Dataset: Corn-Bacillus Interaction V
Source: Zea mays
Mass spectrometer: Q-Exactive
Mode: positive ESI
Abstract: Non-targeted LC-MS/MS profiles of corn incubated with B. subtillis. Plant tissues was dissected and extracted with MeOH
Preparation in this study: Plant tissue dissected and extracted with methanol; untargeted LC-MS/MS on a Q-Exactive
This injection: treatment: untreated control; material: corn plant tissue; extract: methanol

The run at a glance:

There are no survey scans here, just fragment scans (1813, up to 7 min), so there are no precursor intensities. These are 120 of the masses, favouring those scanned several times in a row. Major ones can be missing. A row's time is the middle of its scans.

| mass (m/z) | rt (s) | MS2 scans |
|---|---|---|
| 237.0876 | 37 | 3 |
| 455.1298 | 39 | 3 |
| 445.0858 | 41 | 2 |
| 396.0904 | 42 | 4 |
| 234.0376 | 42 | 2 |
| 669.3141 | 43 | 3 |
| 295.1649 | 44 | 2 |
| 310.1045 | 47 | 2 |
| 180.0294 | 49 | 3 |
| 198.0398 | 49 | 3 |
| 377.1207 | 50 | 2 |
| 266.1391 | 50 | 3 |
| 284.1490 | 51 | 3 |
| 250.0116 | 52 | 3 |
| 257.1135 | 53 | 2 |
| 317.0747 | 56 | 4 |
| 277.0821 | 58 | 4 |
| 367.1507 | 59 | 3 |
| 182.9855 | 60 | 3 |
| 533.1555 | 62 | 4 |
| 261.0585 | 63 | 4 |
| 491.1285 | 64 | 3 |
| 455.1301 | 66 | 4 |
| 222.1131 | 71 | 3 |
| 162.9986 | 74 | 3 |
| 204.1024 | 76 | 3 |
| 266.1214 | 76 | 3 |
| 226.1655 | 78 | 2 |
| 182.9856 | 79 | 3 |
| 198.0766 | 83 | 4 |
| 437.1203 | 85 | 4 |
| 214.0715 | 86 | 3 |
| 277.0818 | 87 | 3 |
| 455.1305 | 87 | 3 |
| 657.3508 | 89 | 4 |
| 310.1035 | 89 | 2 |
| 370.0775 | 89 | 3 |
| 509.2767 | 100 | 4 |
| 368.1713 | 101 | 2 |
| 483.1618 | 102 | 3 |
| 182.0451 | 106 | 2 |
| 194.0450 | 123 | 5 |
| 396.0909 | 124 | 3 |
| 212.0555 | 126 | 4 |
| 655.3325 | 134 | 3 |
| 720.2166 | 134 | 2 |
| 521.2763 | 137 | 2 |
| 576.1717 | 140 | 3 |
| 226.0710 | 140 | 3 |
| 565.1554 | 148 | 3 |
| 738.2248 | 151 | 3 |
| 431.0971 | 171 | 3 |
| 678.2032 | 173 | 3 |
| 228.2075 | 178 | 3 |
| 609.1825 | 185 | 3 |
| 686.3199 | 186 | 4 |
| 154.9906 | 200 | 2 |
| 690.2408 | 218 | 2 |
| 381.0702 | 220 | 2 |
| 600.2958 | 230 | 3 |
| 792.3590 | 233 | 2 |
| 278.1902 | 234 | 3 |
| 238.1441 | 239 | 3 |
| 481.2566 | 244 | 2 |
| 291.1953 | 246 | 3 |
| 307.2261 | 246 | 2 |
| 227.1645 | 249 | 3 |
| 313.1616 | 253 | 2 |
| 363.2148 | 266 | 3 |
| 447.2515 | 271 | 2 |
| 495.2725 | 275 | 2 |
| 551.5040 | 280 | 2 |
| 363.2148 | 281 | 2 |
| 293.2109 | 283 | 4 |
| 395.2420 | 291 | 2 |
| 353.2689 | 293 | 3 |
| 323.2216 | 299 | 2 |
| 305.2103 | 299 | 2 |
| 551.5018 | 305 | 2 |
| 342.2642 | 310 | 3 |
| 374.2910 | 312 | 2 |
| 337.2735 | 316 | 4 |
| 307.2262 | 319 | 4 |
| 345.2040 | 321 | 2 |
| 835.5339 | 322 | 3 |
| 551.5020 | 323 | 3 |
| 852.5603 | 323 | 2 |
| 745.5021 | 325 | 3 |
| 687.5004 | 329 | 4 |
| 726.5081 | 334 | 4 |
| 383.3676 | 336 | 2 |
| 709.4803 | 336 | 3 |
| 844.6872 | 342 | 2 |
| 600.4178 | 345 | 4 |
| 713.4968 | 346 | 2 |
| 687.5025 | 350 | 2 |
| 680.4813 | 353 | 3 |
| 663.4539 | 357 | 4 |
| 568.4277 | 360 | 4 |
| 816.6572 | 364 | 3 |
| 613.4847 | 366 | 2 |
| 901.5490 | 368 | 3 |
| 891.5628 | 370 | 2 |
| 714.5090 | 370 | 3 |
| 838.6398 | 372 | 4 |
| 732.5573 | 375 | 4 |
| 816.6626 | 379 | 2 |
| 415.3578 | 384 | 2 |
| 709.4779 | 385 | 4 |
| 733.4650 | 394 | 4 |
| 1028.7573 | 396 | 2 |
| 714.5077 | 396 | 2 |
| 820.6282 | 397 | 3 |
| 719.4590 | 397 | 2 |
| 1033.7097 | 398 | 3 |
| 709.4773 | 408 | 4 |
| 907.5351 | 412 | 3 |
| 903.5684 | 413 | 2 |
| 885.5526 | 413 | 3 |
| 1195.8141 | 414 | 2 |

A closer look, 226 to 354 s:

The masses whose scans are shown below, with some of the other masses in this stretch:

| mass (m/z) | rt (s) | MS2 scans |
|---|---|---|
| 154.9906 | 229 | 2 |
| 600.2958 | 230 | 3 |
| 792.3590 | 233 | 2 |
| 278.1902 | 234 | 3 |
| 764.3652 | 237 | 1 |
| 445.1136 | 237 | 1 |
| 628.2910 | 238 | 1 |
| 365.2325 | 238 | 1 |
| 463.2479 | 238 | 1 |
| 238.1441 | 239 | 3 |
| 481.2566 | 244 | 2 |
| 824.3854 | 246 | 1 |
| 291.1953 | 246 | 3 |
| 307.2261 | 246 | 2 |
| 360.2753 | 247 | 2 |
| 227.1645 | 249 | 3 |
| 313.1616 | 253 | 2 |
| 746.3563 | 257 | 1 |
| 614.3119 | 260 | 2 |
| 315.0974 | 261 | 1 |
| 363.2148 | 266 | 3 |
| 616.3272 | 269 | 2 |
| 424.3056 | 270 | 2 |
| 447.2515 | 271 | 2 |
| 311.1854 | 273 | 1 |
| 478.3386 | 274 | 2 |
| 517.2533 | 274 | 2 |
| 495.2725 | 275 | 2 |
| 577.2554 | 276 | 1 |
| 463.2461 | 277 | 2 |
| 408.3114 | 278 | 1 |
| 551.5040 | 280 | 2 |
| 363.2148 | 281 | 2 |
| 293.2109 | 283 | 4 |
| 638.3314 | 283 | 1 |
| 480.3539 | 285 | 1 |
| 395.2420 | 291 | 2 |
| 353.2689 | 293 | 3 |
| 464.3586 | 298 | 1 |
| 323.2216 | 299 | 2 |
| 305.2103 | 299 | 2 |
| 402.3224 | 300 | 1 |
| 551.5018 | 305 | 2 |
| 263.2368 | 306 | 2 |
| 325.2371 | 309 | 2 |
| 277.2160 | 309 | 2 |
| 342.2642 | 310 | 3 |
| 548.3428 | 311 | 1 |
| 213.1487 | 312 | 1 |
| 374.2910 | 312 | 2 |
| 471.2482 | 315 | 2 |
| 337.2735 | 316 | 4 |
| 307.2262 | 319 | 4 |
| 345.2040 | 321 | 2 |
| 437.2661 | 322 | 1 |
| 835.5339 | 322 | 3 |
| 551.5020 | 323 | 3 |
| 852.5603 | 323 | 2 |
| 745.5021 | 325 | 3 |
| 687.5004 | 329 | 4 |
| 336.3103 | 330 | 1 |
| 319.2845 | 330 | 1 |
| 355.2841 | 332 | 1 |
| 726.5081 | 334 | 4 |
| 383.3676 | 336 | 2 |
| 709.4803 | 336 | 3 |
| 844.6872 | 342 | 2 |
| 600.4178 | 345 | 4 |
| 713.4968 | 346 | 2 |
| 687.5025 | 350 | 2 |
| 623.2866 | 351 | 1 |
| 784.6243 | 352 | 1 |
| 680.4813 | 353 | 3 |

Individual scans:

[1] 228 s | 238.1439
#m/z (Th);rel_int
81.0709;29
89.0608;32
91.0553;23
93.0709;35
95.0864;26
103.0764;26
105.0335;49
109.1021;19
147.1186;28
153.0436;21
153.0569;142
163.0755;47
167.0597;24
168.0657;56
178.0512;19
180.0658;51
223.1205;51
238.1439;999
Precursor loses C5H7NO3 to 109.1021. Likely formula C13H19NO3 ([M+H]+, ion C13H20NO3+). A better scan would help confirm this. (p = 0.77)

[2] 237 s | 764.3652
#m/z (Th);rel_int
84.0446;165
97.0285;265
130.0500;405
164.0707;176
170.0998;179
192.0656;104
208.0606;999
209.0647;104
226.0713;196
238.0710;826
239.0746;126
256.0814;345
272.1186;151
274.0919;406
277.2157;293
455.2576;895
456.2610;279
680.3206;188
By mass alone: 130.0500 C5H8NO3+, 84.0446 C4H6NO+. Possible markers: 84.0446 (glutamate or glutamine fragment).

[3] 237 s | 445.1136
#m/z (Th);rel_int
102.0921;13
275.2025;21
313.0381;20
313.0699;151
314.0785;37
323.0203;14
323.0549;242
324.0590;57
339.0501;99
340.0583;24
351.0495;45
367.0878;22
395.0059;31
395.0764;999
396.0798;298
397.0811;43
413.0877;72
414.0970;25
Precursor loses C5H8O4 to 313.0699. Fragments: 395.0764 C21H15O8+, 323.0549 C18H11O6+. Tentative composition C22H21O10+. (p = 0.68)

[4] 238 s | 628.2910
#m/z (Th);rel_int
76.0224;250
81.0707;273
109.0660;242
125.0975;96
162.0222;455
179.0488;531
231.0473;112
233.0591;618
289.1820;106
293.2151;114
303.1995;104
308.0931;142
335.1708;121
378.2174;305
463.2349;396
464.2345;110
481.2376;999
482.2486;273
By mass alone: 81.0707 C6H9+. Tentative formulas, best first: C32H47NNaO8S+, score 0.08.

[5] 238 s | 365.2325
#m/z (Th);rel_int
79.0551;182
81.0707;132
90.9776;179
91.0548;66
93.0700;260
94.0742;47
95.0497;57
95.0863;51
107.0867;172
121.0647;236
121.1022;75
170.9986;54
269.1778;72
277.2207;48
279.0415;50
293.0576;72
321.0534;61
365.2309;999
Assigned ions: 121.0647 C8H9O+, 93.0700 C7H9+, 79.0551 C6H7+. The ion is C21H33O5+.

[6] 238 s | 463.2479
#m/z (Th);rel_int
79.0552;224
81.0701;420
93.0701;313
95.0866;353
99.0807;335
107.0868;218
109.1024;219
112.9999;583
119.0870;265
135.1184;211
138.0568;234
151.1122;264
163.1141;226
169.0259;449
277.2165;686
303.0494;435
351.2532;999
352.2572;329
By mass alone: 151.1122 C10H15O+, 99.0807 C6H11O+, 93.0701 C7H9+, 81.0701 C6H9+.

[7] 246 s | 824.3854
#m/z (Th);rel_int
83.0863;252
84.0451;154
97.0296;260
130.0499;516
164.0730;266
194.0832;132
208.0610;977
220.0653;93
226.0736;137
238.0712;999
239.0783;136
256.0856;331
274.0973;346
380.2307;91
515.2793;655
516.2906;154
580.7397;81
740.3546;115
By mass alone: 130.0499 C5H8NO3+, 84.0451 C4H6NO+, 83.0863 C6H11+. Possible markers: 84.0451 (glutamate or glutamine fragment).

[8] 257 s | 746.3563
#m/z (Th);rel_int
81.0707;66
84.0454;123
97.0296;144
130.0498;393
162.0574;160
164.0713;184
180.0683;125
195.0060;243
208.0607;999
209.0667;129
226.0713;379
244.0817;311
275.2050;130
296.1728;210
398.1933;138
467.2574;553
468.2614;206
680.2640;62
By mass alone: 130.0498 C5H8NO3+, 84.0454 C4H6NO+, 81.0707 C6H9+.

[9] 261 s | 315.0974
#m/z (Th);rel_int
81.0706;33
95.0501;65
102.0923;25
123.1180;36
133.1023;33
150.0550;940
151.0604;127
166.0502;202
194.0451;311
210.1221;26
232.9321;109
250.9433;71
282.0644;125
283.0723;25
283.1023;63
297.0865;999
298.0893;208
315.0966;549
Fragment formulas: 297.0865 C16H13N2O4+, 194.0451 C9H8NO4+, 166.0502 C8H8NO3+, 150.0550 C8H8NO2+. Level 4: C16H14N2O5 | [M+H]+.

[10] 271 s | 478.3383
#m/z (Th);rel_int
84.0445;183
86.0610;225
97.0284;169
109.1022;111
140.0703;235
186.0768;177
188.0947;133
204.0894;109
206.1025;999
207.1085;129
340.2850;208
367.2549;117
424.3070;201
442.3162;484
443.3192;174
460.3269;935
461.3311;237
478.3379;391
Assigned ions: 460.3269 C24H46NO7+, 442.3162 C24H44NO6+, 340.2850 C20H38NO3+, 206.1025 C8H16NO5+, 140.0703 C7H10NO2+, 86.0610 C4H8NO+. Likely formula C24H47NO8 ([M+H]+, ion C24H48NO8+). (p = 0.93)

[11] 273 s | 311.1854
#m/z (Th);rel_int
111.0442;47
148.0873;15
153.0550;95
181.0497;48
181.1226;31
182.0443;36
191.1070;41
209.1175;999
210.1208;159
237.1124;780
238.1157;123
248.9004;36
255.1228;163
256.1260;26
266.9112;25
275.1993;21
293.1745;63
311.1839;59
Fragment formulas: 293.1745 C17H25O4+, 255.1228 C13H19O5+, 237.1124 C13H17O4+, 209.1175 C12H17O3+, 181.0497 C9H9O4+, 153.0550 C8H9O3+. Tentative composition C17H27O5+. (p = 0.89)

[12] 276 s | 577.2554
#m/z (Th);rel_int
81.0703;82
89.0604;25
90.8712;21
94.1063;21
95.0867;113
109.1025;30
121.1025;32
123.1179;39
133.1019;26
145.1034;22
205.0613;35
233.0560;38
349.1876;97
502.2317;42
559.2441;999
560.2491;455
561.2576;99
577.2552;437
Precursor loses H2O to 559.2441. By mass alone: 81.0703 C6H9+. Tentative formulas, best first: C32H37N2O8+, score 0.38.

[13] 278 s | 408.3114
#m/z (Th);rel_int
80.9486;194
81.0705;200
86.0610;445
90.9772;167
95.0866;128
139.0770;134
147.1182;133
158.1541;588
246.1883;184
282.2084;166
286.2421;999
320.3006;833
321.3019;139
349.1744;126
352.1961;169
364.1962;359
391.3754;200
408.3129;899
Tentative composition C24H42NO4+. A better scan would help confirm this. Much of the strong signal is not assigned to this ion.

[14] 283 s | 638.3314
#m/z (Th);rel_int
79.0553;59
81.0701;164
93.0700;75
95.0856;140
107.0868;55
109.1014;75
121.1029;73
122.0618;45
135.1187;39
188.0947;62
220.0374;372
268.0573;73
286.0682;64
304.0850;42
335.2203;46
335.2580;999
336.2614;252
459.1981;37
Peaks explained: 335.2580 C21H35O3+, 220.0374 C7H11NO5P+, 81.0701 C6H9+. Likely formula C29H52NO12P ([M+H]+, ion C29H53NO12P+). (p = 0.94)

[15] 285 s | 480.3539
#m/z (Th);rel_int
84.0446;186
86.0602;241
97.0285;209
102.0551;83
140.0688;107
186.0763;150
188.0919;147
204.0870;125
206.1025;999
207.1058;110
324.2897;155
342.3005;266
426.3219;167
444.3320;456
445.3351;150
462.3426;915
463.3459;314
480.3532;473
Fragment formulas: 462.3426 C24H48NO7+, 444.3320 C24H46NO6+, 342.3005 C20H40NO3+, 206.1025 C8H16NO5+, 97.0285 C5H5O2+, 86.0602 C4H8NO+. Likely formula C24H49NO8 ([M+H]+, ion C24H50NO8+). (p = 0.98)

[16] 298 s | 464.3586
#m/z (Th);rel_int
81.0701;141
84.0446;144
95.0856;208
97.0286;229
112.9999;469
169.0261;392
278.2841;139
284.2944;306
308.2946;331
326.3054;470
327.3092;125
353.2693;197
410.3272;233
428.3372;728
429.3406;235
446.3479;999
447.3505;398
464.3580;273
Assigned ions: 446.3479 C24H48NO6+, 428.3372 C24H46NO5+, 410.3272 C24H44NO4+, 326.3054 C20H40NO2+, 284.2944 C18H38NO+, 97.0286 C5H5O2+. Likely formula C24H49NO7 ([M+H]+, ion C24H50NO7+). (p = 0.94)

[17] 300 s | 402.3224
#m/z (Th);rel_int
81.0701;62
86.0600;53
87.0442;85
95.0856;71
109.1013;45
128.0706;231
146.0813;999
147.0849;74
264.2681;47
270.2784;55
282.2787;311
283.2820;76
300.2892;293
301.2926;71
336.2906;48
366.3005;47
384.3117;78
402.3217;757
Tentative composition C22H44NO5+. (p = 0.87)

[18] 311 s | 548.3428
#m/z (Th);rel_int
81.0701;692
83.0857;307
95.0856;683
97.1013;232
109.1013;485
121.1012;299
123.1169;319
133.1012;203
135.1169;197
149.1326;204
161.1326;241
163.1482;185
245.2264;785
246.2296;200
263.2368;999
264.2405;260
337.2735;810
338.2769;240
Peaks explained: 337.2735 C21H37O3+, 263.2368 C18H31O+, 245.2264 C18H29+, 109.1013 C8H13+, 95.0856 C7H11+, 81.0701 C6H9+. Likely formula C27H46O10 ([M+NH4]+, ion C27H50NO10+). (p = 0.92)

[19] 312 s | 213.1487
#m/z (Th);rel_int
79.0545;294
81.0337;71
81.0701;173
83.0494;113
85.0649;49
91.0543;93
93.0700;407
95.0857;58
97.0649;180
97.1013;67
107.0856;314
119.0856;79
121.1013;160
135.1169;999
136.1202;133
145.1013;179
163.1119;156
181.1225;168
Precursor loses CH4O to 181.1225. Peaks explained: 135.1169 C10H15+, 93.0700 C7H9+. Likely formula C12H20O3 ([M+H]+, ion C12H21O3+). (p = 0.82)

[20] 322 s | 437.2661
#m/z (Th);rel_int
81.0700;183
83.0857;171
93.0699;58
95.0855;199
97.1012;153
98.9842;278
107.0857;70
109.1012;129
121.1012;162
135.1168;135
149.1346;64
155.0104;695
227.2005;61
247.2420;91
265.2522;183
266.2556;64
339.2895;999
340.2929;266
Neutral losses: H3O4P (phosphoric acid) to 339.2895. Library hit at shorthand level: LPA 18:1 | C21H41O7P | [M+H]+.

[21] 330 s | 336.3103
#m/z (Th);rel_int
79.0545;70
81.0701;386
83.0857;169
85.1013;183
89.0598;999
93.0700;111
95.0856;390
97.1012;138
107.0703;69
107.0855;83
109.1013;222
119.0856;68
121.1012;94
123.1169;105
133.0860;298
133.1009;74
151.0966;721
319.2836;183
Precursor loses NH3 to 319.2836. Peaks explained: 151.0966 C6H15O4+, 95.0856 C7H11+, 81.0701 C6H9+. [M+NH4]+ of C18H38O4; probably Triethylene Glycol Monododecyl Ether, CCCCCCCCCCCCOCCOCCOCCO or a near isomer. (p = 0.78)

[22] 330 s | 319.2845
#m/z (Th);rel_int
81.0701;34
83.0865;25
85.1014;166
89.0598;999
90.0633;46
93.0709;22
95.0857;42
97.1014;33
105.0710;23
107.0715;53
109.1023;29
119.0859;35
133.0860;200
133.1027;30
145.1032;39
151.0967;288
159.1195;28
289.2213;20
Comes out with scan 21, and the two masses fit one molecule, C18H38O4, as [M+NH4]+ there and [M+H]+ here. Peaks explained: 151.0967 C6H15O4+, 97.1014 C7H13+, 85.1014 C6H13+. Level 3: C18H38O4 | [M+H]+ | Triethylene Glycol Monododecyl Ether or isomer | CCCCCCCCCCCCOCCOCCOCCO Chain, branch and double-bond positions are not determined.

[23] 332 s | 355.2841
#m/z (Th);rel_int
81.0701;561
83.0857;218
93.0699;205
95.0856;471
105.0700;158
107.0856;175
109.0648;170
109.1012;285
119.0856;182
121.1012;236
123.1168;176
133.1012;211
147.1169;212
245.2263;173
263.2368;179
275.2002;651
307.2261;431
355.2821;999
Peaks explained: 275.2002 C18H27O2+, 95.0856 C7H11+, 81.0701 C6H9+. Best formula C21H38O4 as [M+H]+; not identified further.

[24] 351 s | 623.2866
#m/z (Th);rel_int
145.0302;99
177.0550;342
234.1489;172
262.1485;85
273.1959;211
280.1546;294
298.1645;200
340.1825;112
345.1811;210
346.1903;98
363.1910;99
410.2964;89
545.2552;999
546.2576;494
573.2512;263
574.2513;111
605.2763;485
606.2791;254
Likely formula C36H38N4O6 ([M+H]+, ion C36H39N4O6+). (p = 0.91) Likely class: Tetrapyrroles and derivatives.

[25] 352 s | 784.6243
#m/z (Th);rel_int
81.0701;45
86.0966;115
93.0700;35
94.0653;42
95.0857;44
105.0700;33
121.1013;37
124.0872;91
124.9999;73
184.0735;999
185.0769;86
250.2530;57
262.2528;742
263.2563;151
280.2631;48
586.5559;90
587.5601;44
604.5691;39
Peaks explained: 586.5559 C39H72NO2+, 262.2528 C18H32N+, 250.2530 C17H32N+, 184.0735 C5H15NO4P+, 124.9999 C2H6O4P+, 86.0966 C5H12N+. Level 4: C45H87NO7P+.

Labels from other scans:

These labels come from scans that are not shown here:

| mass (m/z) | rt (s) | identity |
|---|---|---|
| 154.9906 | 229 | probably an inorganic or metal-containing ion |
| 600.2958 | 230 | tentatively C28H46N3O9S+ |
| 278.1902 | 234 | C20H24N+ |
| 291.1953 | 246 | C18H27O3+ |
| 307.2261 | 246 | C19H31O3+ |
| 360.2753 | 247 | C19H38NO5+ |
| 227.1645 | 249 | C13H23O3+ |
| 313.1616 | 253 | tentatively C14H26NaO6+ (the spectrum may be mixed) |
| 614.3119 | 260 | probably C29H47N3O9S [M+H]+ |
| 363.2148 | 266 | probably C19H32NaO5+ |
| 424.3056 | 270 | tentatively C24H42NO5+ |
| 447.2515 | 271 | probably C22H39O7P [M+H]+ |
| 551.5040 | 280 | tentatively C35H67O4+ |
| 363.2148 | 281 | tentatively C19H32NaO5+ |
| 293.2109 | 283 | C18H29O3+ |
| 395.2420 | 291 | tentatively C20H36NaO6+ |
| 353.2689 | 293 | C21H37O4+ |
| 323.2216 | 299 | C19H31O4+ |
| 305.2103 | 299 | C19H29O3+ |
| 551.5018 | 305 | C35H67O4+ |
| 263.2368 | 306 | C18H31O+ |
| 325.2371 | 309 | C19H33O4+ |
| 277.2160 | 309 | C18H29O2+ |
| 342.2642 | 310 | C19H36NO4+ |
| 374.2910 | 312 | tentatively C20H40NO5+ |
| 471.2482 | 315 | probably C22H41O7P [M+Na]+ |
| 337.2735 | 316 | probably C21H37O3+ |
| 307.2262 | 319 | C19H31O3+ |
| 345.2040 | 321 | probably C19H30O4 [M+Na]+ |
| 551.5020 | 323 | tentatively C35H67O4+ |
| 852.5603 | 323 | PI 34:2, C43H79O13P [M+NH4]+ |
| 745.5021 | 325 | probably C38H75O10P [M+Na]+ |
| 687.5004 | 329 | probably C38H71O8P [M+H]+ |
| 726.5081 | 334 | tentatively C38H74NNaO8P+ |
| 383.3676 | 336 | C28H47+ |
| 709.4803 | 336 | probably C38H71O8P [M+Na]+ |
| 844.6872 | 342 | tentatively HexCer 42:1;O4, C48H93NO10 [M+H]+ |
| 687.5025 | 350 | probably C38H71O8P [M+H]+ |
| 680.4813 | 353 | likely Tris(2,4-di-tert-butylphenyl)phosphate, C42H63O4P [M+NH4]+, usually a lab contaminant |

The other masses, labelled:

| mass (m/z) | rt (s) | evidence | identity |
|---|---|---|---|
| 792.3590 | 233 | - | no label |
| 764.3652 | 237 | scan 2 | no label |
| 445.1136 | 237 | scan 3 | tentatively C22H21O10+ |
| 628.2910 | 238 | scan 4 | no label |
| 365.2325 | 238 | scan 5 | probably C21H33O5+ |
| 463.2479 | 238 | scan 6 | no label |
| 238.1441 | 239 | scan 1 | probably C13H19NO3 [M+H]+ |
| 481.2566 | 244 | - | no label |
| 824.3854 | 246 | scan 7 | no label |
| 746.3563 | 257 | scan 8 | no label |
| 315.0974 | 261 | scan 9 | probably C16H14N2O5 [M+H]+ |
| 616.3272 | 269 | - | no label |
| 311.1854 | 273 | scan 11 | tentatively C17H27O5+ |
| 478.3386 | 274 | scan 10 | probably C24H47NO8 [M+H]+ |
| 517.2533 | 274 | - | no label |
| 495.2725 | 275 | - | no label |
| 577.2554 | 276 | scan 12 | no label |
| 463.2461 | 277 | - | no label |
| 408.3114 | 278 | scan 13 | tentatively C24H42NO4+ (the spectrum may be mixed) |
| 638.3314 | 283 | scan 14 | probably C29H52NO12P [M+H]+ |
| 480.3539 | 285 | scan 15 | probably C24H49NO8 [M+H]+ |
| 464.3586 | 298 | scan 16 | probably C24H49NO7 [M+H]+ |
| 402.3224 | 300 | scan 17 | tentatively C22H44NO5+ |
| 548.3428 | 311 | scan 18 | probably C27H46O10 [M+NH4]+ |
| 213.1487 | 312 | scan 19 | probably C12H20O3 [M+H]+ |
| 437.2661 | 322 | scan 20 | putatively LPA 18:1, C21H41O7P [M+H]+ |
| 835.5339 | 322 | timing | probably [M+H]+ of the molecule that gives 852.5603 (PI 34:2) |
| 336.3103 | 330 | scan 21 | likely Triethylene Glycol Monododecyl Ether or an isomer, C18H38O4 [M+NH4]+, usually a lab contaminant |
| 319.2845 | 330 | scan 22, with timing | probably [M+H]+ of the molecule that gives 336.3103 (likely Triethylene Glycol Monododecyl Ether or an isomer), usually a lab contaminant |
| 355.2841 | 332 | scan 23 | probably C21H38O4 [M+H]+ |
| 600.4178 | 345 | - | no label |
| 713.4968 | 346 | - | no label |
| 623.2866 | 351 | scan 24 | probably C36H38N4O6 [M+H]+ |
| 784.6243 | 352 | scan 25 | C45H87NO7P+ |

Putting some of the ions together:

- At 323 s, 2 masses probably come from one molecule, PI 34:2 (C43H79O13P): 852.5603 [M+NH4]+ and 835.5339 [M+H]+.
- At 330 s, 2 masses probably come from one molecule, likely Triethylene Glycol Monododecyl Ether or an isomer (C18H38O4), usually a lab contaminant: 336.3103 [M+NH4]+ and 319.2845 [M+H]+.